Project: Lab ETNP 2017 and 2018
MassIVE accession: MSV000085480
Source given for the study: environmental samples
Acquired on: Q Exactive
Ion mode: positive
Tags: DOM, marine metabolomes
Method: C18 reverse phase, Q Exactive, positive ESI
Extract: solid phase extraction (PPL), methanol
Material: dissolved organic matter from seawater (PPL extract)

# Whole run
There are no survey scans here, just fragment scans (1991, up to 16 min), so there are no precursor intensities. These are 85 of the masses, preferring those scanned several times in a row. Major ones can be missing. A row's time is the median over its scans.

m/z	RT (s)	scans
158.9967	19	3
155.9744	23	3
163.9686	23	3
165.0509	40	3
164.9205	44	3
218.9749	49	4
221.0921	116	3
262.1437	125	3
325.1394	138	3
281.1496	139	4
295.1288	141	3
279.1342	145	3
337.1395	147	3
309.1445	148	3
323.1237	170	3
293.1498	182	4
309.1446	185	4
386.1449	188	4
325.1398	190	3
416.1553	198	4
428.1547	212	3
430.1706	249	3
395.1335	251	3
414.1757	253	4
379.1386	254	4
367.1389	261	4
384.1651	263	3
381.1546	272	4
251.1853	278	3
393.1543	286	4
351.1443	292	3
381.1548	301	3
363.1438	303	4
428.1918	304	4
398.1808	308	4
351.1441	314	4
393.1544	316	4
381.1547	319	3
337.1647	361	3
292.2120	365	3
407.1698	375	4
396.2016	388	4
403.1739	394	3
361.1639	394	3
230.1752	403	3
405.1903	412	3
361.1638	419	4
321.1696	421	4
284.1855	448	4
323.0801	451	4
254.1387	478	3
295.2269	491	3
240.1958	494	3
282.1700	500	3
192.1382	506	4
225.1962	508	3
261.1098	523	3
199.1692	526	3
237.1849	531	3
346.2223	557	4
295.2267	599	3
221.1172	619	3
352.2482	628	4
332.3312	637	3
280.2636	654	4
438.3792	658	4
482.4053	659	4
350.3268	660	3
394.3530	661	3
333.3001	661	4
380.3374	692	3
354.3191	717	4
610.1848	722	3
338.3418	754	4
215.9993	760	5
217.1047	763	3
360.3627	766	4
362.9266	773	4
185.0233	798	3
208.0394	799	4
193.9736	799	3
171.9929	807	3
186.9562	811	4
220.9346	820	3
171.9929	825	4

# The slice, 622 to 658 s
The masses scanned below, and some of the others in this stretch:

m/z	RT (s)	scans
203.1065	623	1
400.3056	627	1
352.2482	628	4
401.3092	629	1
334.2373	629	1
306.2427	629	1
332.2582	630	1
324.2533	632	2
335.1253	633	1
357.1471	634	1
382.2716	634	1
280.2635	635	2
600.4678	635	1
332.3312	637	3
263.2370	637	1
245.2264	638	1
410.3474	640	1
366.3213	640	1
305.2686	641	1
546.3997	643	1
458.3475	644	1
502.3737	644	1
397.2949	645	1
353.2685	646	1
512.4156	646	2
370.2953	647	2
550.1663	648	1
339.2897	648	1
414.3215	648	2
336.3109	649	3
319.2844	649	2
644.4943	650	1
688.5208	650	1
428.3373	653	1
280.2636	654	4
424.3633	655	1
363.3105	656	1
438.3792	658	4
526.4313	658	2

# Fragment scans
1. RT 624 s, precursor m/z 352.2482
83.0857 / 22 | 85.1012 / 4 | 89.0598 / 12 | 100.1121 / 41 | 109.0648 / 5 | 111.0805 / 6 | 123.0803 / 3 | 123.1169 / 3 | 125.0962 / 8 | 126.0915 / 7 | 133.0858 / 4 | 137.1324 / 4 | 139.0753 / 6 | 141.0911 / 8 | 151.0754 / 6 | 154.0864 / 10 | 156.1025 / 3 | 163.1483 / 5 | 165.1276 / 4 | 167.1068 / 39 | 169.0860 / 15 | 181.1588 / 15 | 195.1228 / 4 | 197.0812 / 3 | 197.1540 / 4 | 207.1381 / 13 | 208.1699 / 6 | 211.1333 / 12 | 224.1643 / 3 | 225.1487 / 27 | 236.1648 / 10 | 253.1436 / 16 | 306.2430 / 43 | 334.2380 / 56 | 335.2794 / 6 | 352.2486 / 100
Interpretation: Composition C20H34NO4+; not identified further. (p = 1.00).
Peaks: 83.0857: C6H11+ | 85.1012: C6H13+ | 100.1121: C6H14N+ | 109.0648: C7H9O+ | 111.0805: C7H11O+ | 123.0803: C8H11O+ | 123.1169: C9H15+ | 125.0962: C8H13O+ | 126.0915: C7H12NO+ | 137.1324: C10H17+ | 139.0753: C8H11O2+ | 141.0911: C8H13O2+ | 151.0754: C9H11O2+ | 154.0864: C8H12NO2+ loss of C12H22O2 | 156.1025: C8H14NO2+ loss of C12H20O2 | 163.1483: C12H19+ loss of C8H15NO4 | 165.1276: C11H17O+ loss of C9H17NO3 | 167.1068: C10H15O2+ loss of C10H19NO2 | 169.0860: C9H13O3+ loss of C11H21NO | 181.1588: C12H21O+ loss of C8H13NO3 | 197.0812: C10H13O4+ loss of C10H21N | 197.1540: C12H21O2+ loss of C8H13NO2 | 207.1381: C13H19O2+ loss of C7H15NO2 | 208.1699: C13H22NO+ loss of C7H12O3 | 211.1333: C12H19O3+ loss of C8H15NO | 224.1643: C13H22NO2+ loss of C7H12O2 | 225.1487: C13H21O3+ loss of C7H13NO | 236.1648: C14H22NO2+ loss of C6H12O2 | 253.1436: C14H21O4+ loss of C6H13N | 306.2430: C19H32NO2+ loss of CH2O2 | 334.2380: C20H32NO3+ loss of H2O | 352.2486: C20H34NO4+ precursor

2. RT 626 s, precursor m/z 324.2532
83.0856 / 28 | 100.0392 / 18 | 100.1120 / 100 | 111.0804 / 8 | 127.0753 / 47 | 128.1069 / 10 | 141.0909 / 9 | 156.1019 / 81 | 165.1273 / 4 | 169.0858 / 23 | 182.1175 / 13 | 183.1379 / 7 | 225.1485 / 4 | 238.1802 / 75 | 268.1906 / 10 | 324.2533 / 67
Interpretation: C19H34NO3+; most likely C19H33NO3 as [M+H]+. No structure assigned. (p = 0.95).
Peaks: 83.0856: C6H11+ | 100.0392: C4H6NO2+ | 100.1120: C6H14N+ | 111.0804: C7H11O+ | 127.0753: C7H11O2+ loss of C12H23NO | 128.1069: C7H14NO+ loss of C12H20O2 | 141.0909: C8H13O2+ loss of C11H21NO | 156.1019: C8H14NO2+ loss of C11H20O | 165.1273: C11H17O+ loss of C8H17NO2 | 169.0858: C9H13O3+ loss of C10H21N | 182.1175: C10H16NO2+ loss of C9H18O | 183.1379: C11H19O2+ loss of C8H15NO | 225.1485: C13H21O3+ loss of C6H13N | 238.1802: C14H24NO2+ loss of C5H10O | 268.1906: C15H26NO3+ loss of C4H8 | 324.2533: C19H34NO3+ precursor

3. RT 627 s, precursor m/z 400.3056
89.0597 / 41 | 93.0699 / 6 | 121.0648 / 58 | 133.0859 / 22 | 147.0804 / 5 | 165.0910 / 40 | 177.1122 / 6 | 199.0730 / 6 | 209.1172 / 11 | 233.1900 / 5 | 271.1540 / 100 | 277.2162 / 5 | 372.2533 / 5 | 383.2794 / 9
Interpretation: Composition C22H42NO5+; not identified further. (p = 1.00).
Peaks: 93.0699: C7H9+ | 121.0648: C8H9O+ | 147.0804: C10H11O+ | 165.0910: C10H13O2+ | 209.1172: C12H17O3+ | 271.1540: C14H23O5+ loss of C8H19N | 383.2794: C22H39O5+ loss of NH3

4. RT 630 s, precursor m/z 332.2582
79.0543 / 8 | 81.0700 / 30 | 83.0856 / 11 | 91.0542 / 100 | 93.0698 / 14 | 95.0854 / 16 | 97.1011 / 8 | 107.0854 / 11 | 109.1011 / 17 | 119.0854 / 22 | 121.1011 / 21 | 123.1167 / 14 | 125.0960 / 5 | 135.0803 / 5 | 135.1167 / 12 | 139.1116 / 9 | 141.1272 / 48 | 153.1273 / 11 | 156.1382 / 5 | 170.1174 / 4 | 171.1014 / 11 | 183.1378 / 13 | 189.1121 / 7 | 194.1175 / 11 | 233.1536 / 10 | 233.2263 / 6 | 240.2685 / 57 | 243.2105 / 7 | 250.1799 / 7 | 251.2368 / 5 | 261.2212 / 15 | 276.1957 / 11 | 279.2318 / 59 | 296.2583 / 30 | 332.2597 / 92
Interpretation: Best ion formula, uncertain: C21H34NO2+. (p = 0.65).
Peaks: 79.0543: C6H7+ | 81.0700: C6H9+ | 83.0856: C6H11+ | 91.0542: C7H7+ | 93.0698: C7H9+ | 95.0854: C7H11+ | 97.1011: C7H13+ | 107.0854: C8H11+ | 109.1011: C8H13+ | 119.0854: C9H11+ | 121.1011: C9H13+ | 123.1167: C9H15+ | 125.0960: C8H13O+ | 135.0803: C9H11O+ loss of C12H23NO | 135.1167: C10H15+ loss of C11H19NO2 | 139.1116: C9H15O+ loss of C12H19NO | 141.1272: C9H17O+ loss of C12H17NO | 153.1273: C10H17O+ loss of C11H17NO | 156.1382: C9H18NO+ loss of C12H16O | 170.1174: C9H16NO2+ loss of C12H18 | 183.1378: C11H19O2+ loss of C10H15N | 194.1175: C11H16NO2+ loss of C10H18 | 233.1536: C15H21O2+ loss of C6H13N | 233.2263: C17H29+ loss of C4H5NO2 | 243.2105: C18H27+ loss of C3H7NO2 | 250.1799: C15H24NO2+ loss of C6H10 | 251.2368: C17H31O+ loss of C4H3NO | 261.2212: C18H29O+ loss of C3H5NO | 276.1957: C17H26NO2+ loss of C4H8 | 279.2318: C18H31O2+ loss of C3H3N | 332.2597: C21H34NO2+ precursor

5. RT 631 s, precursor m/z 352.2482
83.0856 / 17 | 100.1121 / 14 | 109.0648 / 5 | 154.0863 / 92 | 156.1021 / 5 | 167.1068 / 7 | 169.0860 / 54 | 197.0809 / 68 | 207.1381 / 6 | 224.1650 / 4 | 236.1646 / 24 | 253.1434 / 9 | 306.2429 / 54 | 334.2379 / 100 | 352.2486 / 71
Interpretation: Composition C20H34NO4+; not identified further. (p = 1.00).
Peaks: 83.0856: C6H11+ | 100.1121: C6H14N+ | 109.0648: C7H9O+ | 154.0863: C8H12NO2+ loss of C12H22O2 | 156.1021: C8H14NO2+ loss of C12H20O2 | 167.1068: C10H15O2+ loss of C10H19NO2 | 169.0860: C9H13O3+ loss of C11H21NO | 197.0809: C10H13O4+ loss of C10H21N | 207.1381: C13H19O2+ loss of C7H15NO2 | 224.1650: C13H22NO2+ loss of C7H12O2 | 236.1646: C14H22NO2+ loss of C6H12O2 | 253.1434: C14H21O4+ loss of C6H13N | 306.2429: C19H32NO2+ loss of CH2O2 | 334.2379: C20H32NO3+ loss of H2O | 352.2486: C20H34NO4+ precursor

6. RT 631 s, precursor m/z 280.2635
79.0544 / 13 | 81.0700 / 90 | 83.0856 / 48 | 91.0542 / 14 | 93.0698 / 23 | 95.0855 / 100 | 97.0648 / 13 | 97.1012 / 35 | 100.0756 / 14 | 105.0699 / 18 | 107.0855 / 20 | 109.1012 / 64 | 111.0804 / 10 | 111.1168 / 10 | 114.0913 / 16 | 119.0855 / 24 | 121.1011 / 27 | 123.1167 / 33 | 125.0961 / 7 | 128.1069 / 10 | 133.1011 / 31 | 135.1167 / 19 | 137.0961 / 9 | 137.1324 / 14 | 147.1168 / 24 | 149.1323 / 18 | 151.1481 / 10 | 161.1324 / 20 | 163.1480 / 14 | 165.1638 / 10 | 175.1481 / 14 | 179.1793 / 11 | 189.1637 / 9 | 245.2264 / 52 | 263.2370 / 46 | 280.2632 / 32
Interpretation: Composition C18H34NO+; not identified further. (p = 0.99). Class: Fatty Acyls.
Peaks: 79.0544: C6H7+ | 81.0700: C6H9+ loss of C12H25NO | 83.0856: C6H11+ loss of C12H23NO | 91.0542: C7H7+ | 93.0698: C7H9+ loss of C11H25NO | 95.0855: C7H11+ loss of C11H23NO | 97.0648: C6H9O+ loss of C12H25N | 97.1012: C7H13+ loss of C11H21NO | 100.0756: C5H10NO+ loss of C13H24 | 105.0699: C8H9+ | 107.0855: C8H11+ loss of C10H23NO | 109.1012: C8H13+ loss of C10H21NO | 111.0804: C7H11O+ loss of C11H23N | 111.1168: C8H15+ loss of C10H19NO | 114.0913: C6H12NO+ loss of C12H22 | 119.0855: C9H11+ | 121.1011: C9H13+ loss of C9H21NO | 123.1167: C9H15+ loss of C9H19NO | 125.0961: C8H13O+ loss of C10H21N | 128.1069: C7H14NO+ loss of C11H20 | 133.1011: C10H13+ | 135.1167: C10H15+ loss of C8H19NO | 137.0961: C9H13O+ loss of C9H21N | 137.1324: C10H17+ loss of C8H17NO | 147.1168: C11H15+ | 149.1323: C11H17+ loss of C7H17NO | 151.1481: C11H19+ loss of C7H15NO | 163.1480: C12H19+ loss of C6H15NO | 165.1638: C12H21+ loss of C6H13NO | 179.1793: C13H23+ loss of C5H11NO | 245.2264: C18H29+ loss of H2O + NH3 | 263.2370: C18H31O+ loss of NH3 | 280.2632: C18H34NO+ precursor

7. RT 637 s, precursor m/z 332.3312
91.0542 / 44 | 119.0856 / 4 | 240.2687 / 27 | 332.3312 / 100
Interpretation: Benzyl-dimethyl-tetradecylammonium, CCCCCCCCCCCCCC[N+](C)(C)Cc1ccccc1 or a close isomer (C23H42N, [M]+). (p = 0.99). Class: Benzene and substituted derivatives.
Peaks: 91.0542: C7H7+ | 119.0856: C9H11+ | 240.2687: C16H34N+ loss of C7H8 | 332.3312: C23H42N+ precursor

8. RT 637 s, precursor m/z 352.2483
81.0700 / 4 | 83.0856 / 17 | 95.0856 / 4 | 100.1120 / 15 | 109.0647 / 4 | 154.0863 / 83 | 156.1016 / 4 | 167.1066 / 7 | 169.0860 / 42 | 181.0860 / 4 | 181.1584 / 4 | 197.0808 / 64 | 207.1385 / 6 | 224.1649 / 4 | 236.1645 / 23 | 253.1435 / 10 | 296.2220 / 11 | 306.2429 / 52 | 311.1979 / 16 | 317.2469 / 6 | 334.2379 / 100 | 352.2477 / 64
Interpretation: Composition C20H34NO4+; not identified further. (p = 1.00).
Peaks: 81.0700: C6H9+ | 83.0856: C6H11+ | 95.0856: C7H11+ | 100.1120: C6H14N+ | 109.0647: C7H9O+ | 154.0863: C8H12NO2+ loss of C12H22O2 | 156.1016: C8H14NO2+ loss of C12H20O2 | 167.1066: C10H15O2+ loss of C10H19NO2 | 169.0860: C9H13O3+ loss of C11H21NO | 181.0860: C10H13O3+ loss of C10H21NO | 181.1584: C12H21O+ loss of C8H13NO3 | 197.0808: C10H13O4+ loss of C10H21N | 207.1385: C13H19O2+ loss of C7H15NO2 | 224.1649: C13H22NO2+ loss of C7H12O2 | 236.1645: C14H22NO2+ loss of C6H12O2 | 253.1435: C14H21O4+ loss of C6H13N | 296.2220: C17H30NO3+ loss of C3H4O | 306.2429: C19H32NO2+ loss of CH2O2 | 334.2379: C20H32NO3+ loss of H2O | 352.2477: C20H34NO4+ precursor

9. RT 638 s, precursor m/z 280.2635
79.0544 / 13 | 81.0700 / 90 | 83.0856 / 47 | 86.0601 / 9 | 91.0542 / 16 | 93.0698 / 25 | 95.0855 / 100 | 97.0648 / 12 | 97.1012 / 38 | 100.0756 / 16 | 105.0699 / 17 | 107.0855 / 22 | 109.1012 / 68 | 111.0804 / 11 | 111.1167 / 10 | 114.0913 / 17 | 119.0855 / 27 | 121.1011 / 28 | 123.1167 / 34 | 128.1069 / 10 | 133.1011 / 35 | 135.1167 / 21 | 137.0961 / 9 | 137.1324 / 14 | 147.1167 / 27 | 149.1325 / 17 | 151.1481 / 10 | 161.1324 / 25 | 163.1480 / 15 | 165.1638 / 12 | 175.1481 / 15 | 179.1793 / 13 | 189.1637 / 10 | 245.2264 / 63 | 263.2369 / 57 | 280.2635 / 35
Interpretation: Composition C18H34NO+; not identified further. (p = 0.99).
Peaks: 79.0544: C6H7+ | 81.0700: C6H9+ loss of C12H25NO | 83.0856: C6H11+ loss of C12H23NO | 86.0601: C4H8NO+ loss of C14H26 | 91.0542: C7H7+ | 93.0698: C7H9+ loss of C11H25NO | 95.0855: C7H11+ loss of C11H23NO | 97.0648: C6H9O+ loss of C12H25N | 97.1012: C7H13+ loss of C11H21NO | 100.0756: C5H10NO+ loss of C13H24 | 105.0699: C8H9+ | 107.0855: C8H11+ loss of C10H23NO | 109.1012: C8H13+ loss of C10H21NO | 111.0804: C7H11O+ loss of C11H23N | 111.1167: C8H15+ loss of C10H19NO | 114.0913: C6H12NO+ loss of C12H22 | 119.0855: C9H11+ | 121.1011: C9H13+ loss of C9H21NO | 123.1167: C9H15+ loss of C9H19NO | 128.1069: C7H14NO+ loss of C11H20 | 133.1011: C10H13+ | 135.1167: C10H15+ loss of C8H19NO | 137.0961: C9H13O+ loss of C9H21N | 137.1324: C10H17+ loss of C8H17NO | 147.1167: C11H15+ | 149.1325: C11H17+ loss of C7H17NO | 151.1481: C11H19+ loss of C7H15NO | 163.1480: C12H19+ loss of C6H15NO | 165.1638: C12H21+ loss of C6H13NO | 179.1793: C13H23+ loss of C5H11NO | 245.2264: C18H29+ loss of H2O + NH3 | 263.2369: C18H31O+ loss of NH3 | 280.2635: C18H34NO+ precursor

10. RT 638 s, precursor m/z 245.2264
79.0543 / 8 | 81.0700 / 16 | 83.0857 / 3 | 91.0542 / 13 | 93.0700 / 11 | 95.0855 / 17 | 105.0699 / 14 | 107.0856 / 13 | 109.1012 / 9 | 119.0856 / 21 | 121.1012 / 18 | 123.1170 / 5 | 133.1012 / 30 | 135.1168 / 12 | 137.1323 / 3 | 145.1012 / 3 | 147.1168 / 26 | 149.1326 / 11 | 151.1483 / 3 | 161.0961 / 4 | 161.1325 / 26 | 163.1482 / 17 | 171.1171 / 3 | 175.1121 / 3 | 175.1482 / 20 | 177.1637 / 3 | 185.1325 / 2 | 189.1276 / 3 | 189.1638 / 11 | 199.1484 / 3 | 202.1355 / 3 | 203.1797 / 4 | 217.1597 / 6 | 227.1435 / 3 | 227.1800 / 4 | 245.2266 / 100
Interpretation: Composition C18H29+; not identified further. (p = 1.00).
Peaks: 79.0543: C6H7+ loss of C12H22 | 81.0700: C6H9+ loss of C12H20 | 83.0857: C6H11+ loss of C12H18 | 91.0542: C7H7+ loss of C11H22 | 93.0700: C7H9+ loss of C11H20 | 95.0855: C7H11+ loss of C11H18 | 105.0699: C8H9+ loss of C10H20 | 107.0856: C8H11+ loss of C10H18 | 109.1012: C8H13+ loss of C10H16 | 119.0856: C9H11+ loss of C9H18 | 121.1012: C9H13+ loss of C9H16 | 123.1170: C9H15+ loss of C9H14 | 133.1012: C10H13+ loss of C8H16 | 135.1168: C10H15+ loss of C8H14 | 137.1323: C10H17+ loss of C8H12 | 145.1012: C11H13+ loss of C7H16 | 147.1168: C11H15+ loss of C7H14 | 149.1326: C11H17+ loss of C7H12 | 151.1483: C11H19+ loss of C7H10 | 161.1325: C12H17+ loss of C6H12 | 163.1482: C12H19+ loss of C6H10 | 175.1482: C13H19+ loss of C5H10 | 177.1637: C13H21+ loss of C5H8 | 189.1638: C14H21+ loss of C4H8 | 203.1797: C15H23+ loss of C3H6 | 245.2266: C18H29+ precursor

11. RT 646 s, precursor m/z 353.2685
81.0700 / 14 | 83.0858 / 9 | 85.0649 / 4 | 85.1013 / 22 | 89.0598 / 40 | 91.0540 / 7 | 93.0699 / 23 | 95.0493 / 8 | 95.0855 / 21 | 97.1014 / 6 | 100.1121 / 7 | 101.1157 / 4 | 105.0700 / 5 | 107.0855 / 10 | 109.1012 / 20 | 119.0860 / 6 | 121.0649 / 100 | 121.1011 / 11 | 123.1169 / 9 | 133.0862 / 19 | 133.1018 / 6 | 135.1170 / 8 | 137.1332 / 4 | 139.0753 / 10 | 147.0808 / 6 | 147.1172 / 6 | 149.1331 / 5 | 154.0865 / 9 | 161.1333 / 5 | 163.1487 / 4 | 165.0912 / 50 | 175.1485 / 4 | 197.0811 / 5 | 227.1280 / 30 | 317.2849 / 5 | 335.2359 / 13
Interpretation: C21H37O4+; most likely C21H36O4 as [M+H]+. No structure assigned. (p = 0.98).
Candidates for C21H36O4 [M+H]+, with the chance of each: 20% 2-[2-[2-(4-nonylphenoxy)ethoxy]ethoxy]ethanol, CCCCCCCCCc1ccc(OCCOCCOCCO)cc1 | 80% something else
Peaks: 81.0700: C6H9+ | 83.0858: C6H11+ | 85.0649: C5H9O+ | 85.1013: C6H13+ | 91.0540: C7H7+ | 93.0699: C7H9+ | 95.0493: C6H7O+ | 95.0855: C7H11+ | 97.1014: C7H13+ | 105.0700: C8H9+ | 107.0855: C8H11+ | 109.1012: C8H13+ | 119.0860: C9H11+ | 121.0649: C8H9O+ | 121.1011: C9H13+ | 123.1169: C9H15+ | 133.1018: C10H13+ | 135.1170: C10H15+ | 137.1332: C10H17+ | 139.0753: C8H11O2+ | 147.0808: C10H11O+ | 147.1172: C11H15+ | 149.1331: C11H17+ | 161.1333: C12H17+ loss of C9H20O4 | 163.1487: C12H19+ loss of C9H18O4 | 165.0912: C10H13O2+ loss of C11H24O2 | 175.1485: C13H19+ loss of C8H18O4 | 197.0811: C10H13O4+ loss of C11H24 | 227.1280: C12H19O4+ loss of C9H18

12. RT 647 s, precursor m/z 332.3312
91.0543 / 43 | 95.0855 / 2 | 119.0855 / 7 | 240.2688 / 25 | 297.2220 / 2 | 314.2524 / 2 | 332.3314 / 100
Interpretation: Benzyl-dimethyl-tetradecylammonium, CCCCCCCCCCCCCC[N+](C)(C)Cc1ccccc1 or a close isomer (C23H42N, [M]+). (p = 0.96).
Peaks: 91.0543: C7H7+ | 95.0855: C7H11+ | 119.0855: C9H11+ | 240.2688: C16H34N+ loss of C7H8 | 332.3314: C23H42N+ precursor

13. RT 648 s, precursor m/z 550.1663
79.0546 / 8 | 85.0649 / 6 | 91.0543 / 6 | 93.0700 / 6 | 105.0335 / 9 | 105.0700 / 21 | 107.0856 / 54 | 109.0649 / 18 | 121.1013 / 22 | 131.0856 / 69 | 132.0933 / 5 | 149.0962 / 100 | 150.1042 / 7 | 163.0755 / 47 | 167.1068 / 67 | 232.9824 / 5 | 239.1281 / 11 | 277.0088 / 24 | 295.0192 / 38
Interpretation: By mass alone: 167.1068 C10H15O2+, 149.0962 C10H13O+, 131.0856 C10H11+, 121.1013 C9H13+, 109.0649 C7H9O+, 107.0856 C8H11+, 105.0700 C8H9+, 93.0700 C7H9+, 91.0543 C7H7+, 85.0649 C5H9O+, 79.0546 C6H7+. Tentative formulas, best first: C24H28N3O12+, score 0.10. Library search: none.

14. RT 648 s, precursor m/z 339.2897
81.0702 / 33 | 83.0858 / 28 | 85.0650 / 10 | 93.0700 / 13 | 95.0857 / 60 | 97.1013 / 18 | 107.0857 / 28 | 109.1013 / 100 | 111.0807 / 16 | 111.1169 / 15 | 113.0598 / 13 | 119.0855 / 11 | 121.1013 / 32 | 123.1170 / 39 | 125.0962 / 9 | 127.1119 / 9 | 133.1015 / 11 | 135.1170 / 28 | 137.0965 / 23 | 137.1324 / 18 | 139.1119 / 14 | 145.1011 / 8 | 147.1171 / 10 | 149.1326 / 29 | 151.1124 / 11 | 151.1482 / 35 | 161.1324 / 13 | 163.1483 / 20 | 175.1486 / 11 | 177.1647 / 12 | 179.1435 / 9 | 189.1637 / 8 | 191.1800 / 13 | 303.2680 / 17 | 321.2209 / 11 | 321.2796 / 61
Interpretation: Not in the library, but it fragments like FA 20:2 offset by +30.0106 = +CH2O. Formula C21H38O3, [M+H]+. The formula is firmer than the structure.
Peaks: 81.0702: C6H9+ | 83.0858: C6H11+ | 85.0650: C5H9O+ | 93.0700: C7H9+ | 95.0857: C7H11+ | 97.1013: C7H13+ | 107.0857: C8H11+ | 109.1013: C8H13+ | 111.0807: C7H11O+ | 111.1169: C8H15+ | 113.0598: C6H9O2+ | 119.0855: C9H11+ | 121.1013: C9H13+ | 123.1170: C9H15+ | 125.0962: C8H13O+ | 127.1119: C8H15O+ | 133.1015: C10H13+ | 135.1170: C10H15+ | 137.0965: C9H13O+ | 137.1324: C10H17+ | 139.1119: C9H15O+ | 147.1171: C11H15+ | 149.1326: C11H17+ loss of C10H22O3 | 151.1124: C10H15O+ loss of C11H24O2 | 151.1482: C11H19+ loss of C10H20O3 | 161.1324: C12H17+ | 163.1483: C12H19+ loss of C9H20O3 | 175.1486: C13H19+ | 177.1647: C13H21+ loss of C8H18O3 | 179.1435: C12H19O+ loss of C9H20O2 | 191.1800: C14H23+ loss of C7H16O3 | 303.2680: C21H35O+ loss of 2 H2O | 321.2796: C21H37O2+ loss of H2O

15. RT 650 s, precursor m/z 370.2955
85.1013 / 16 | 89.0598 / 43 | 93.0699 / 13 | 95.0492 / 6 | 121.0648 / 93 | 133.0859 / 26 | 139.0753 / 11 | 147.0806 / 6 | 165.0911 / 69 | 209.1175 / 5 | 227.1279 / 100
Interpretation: Comes out with scan 11, and the two masses fit one molecule, C21H36O4, as [M+H]+ there and [M+NH4]+ here. That would make the ion C21H40NO4+.
Candidates for C21H36O4 [M+NH4]+, with the chance of each: 29% CCCCCCC(C)(C)c1ccc(OCCOCCOCCO)cc1 | 71% something else
Peaks: 85.1013: C6H13+ | 93.0699: C7H9+ | 95.0492: C6H7O+ | 121.0648: C8H9O+ | 139.0753: C8H11O2+ | 147.0806: C10H11O+ | 165.0911: C10H13O2+ | 227.1279: C12H19O4+ loss of C9H21N

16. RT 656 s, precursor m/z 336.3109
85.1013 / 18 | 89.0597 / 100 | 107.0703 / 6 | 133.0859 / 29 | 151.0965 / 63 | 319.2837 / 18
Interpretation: Likely Triethylene Glycol Monododecyl Ether, CCCCCCCCCCCCOCCOCCOCCO or a close isomer (C18H38O4, [M+NH4]+). (p = 0.72).
Peaks: 85.1013: C6H13+ | 107.0703: C4H11O3+ | 151.0965: C6H15O4+ loss of C12H27N | 319.2837: C18H39O4+ loss of NH3

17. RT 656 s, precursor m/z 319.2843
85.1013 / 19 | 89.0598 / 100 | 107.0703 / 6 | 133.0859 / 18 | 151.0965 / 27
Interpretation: Comes out with scan 16, and together they fit one molecule, C18H38O4, as [M+NH4]+ there and [M+H]+ here. C18H38O4, [M+H]+: Triethylene Glycol Monododecyl Ether or an isomer (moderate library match). O(CCO)CCOCCOCCCCCCCCCCCC Branching and double-bond position are not determined by this spectrum.
Peaks: 85.1013: C6H13+ | 107.0703: C4H11O3+ | 151.0965: C6H15O4+ loss of C12H24

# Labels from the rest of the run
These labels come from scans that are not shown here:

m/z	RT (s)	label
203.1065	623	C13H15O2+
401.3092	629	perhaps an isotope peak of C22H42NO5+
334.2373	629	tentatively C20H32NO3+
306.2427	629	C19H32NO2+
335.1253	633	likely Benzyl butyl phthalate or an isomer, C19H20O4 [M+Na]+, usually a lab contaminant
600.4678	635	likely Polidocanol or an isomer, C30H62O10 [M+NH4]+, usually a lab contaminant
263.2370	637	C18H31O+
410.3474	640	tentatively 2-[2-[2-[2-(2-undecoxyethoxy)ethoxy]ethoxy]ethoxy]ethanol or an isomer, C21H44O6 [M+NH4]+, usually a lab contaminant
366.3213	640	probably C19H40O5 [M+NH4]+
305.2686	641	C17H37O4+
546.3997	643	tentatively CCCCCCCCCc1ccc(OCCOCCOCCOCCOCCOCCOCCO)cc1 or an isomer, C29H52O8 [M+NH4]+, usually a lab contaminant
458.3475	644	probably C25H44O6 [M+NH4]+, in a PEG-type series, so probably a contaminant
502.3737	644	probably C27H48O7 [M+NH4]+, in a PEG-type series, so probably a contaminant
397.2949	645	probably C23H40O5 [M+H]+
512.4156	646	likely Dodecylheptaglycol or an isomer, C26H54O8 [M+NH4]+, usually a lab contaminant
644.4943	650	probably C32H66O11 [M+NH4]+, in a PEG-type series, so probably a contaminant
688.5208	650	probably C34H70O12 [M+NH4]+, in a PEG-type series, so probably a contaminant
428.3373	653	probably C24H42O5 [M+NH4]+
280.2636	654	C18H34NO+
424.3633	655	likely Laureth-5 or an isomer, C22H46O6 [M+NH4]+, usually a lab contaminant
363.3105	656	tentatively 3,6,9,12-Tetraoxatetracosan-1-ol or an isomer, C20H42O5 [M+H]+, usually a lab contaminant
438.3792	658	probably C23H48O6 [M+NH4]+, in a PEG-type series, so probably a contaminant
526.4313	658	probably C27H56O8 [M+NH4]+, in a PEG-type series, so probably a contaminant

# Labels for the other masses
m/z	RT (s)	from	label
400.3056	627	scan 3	C22H42NO5+, in a PEG-type series, so probably a contaminant
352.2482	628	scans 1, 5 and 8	C20H34NO4+
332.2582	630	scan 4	tentatively C21H34NO2+
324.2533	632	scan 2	probably C19H33NO3 [M+H]+
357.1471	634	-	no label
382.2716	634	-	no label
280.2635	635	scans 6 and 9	C18H34NO+
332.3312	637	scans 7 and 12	Benzyl-dimethyl-tetradecylammonium or an isomer, C23H42N [M]+, usually a lab contaminant
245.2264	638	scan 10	C18H29+
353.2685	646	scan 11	probably C21H36O4 [M+H]+
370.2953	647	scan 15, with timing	probably [M+NH4]+ of the molecule that gives 353.2685 (C21H36O4)
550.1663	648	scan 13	no label
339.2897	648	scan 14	probably C21H38O3 [M+H]+
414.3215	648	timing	probably [M+NH4]+ of the molecule that gives 397.2949 (C23H40O5)
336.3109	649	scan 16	likely Triethylene Glycol Monododecyl Ether or an isomer, C18H38O4 [M+NH4]+, usually a lab contaminant
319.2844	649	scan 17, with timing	probably [M+H]+ of the molecule that gives 336.3109 (likely Triethylene Glycol Monododecyl Ether or an isomer), usually a lab contaminant

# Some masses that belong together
- At 645 s, 2 masses probably come from one molecule, C23H40O5: 397.2949 [M+H]+ and 414.3215 [M+NH4]+.
- At 646 s, 2 masses probably come from one molecule, C21H36O4: 353.2685 [M+H]+ and 370.2953 [M+NH4]+.
- At 649 s, 2 masses probably come from one molecule, likely Triethylene Glycol Monododecyl Ether or an isomer (C18H38O4), usually a lab contaminant: 336.3109 [M+NH4]+ and 319.2844 [M+H]+.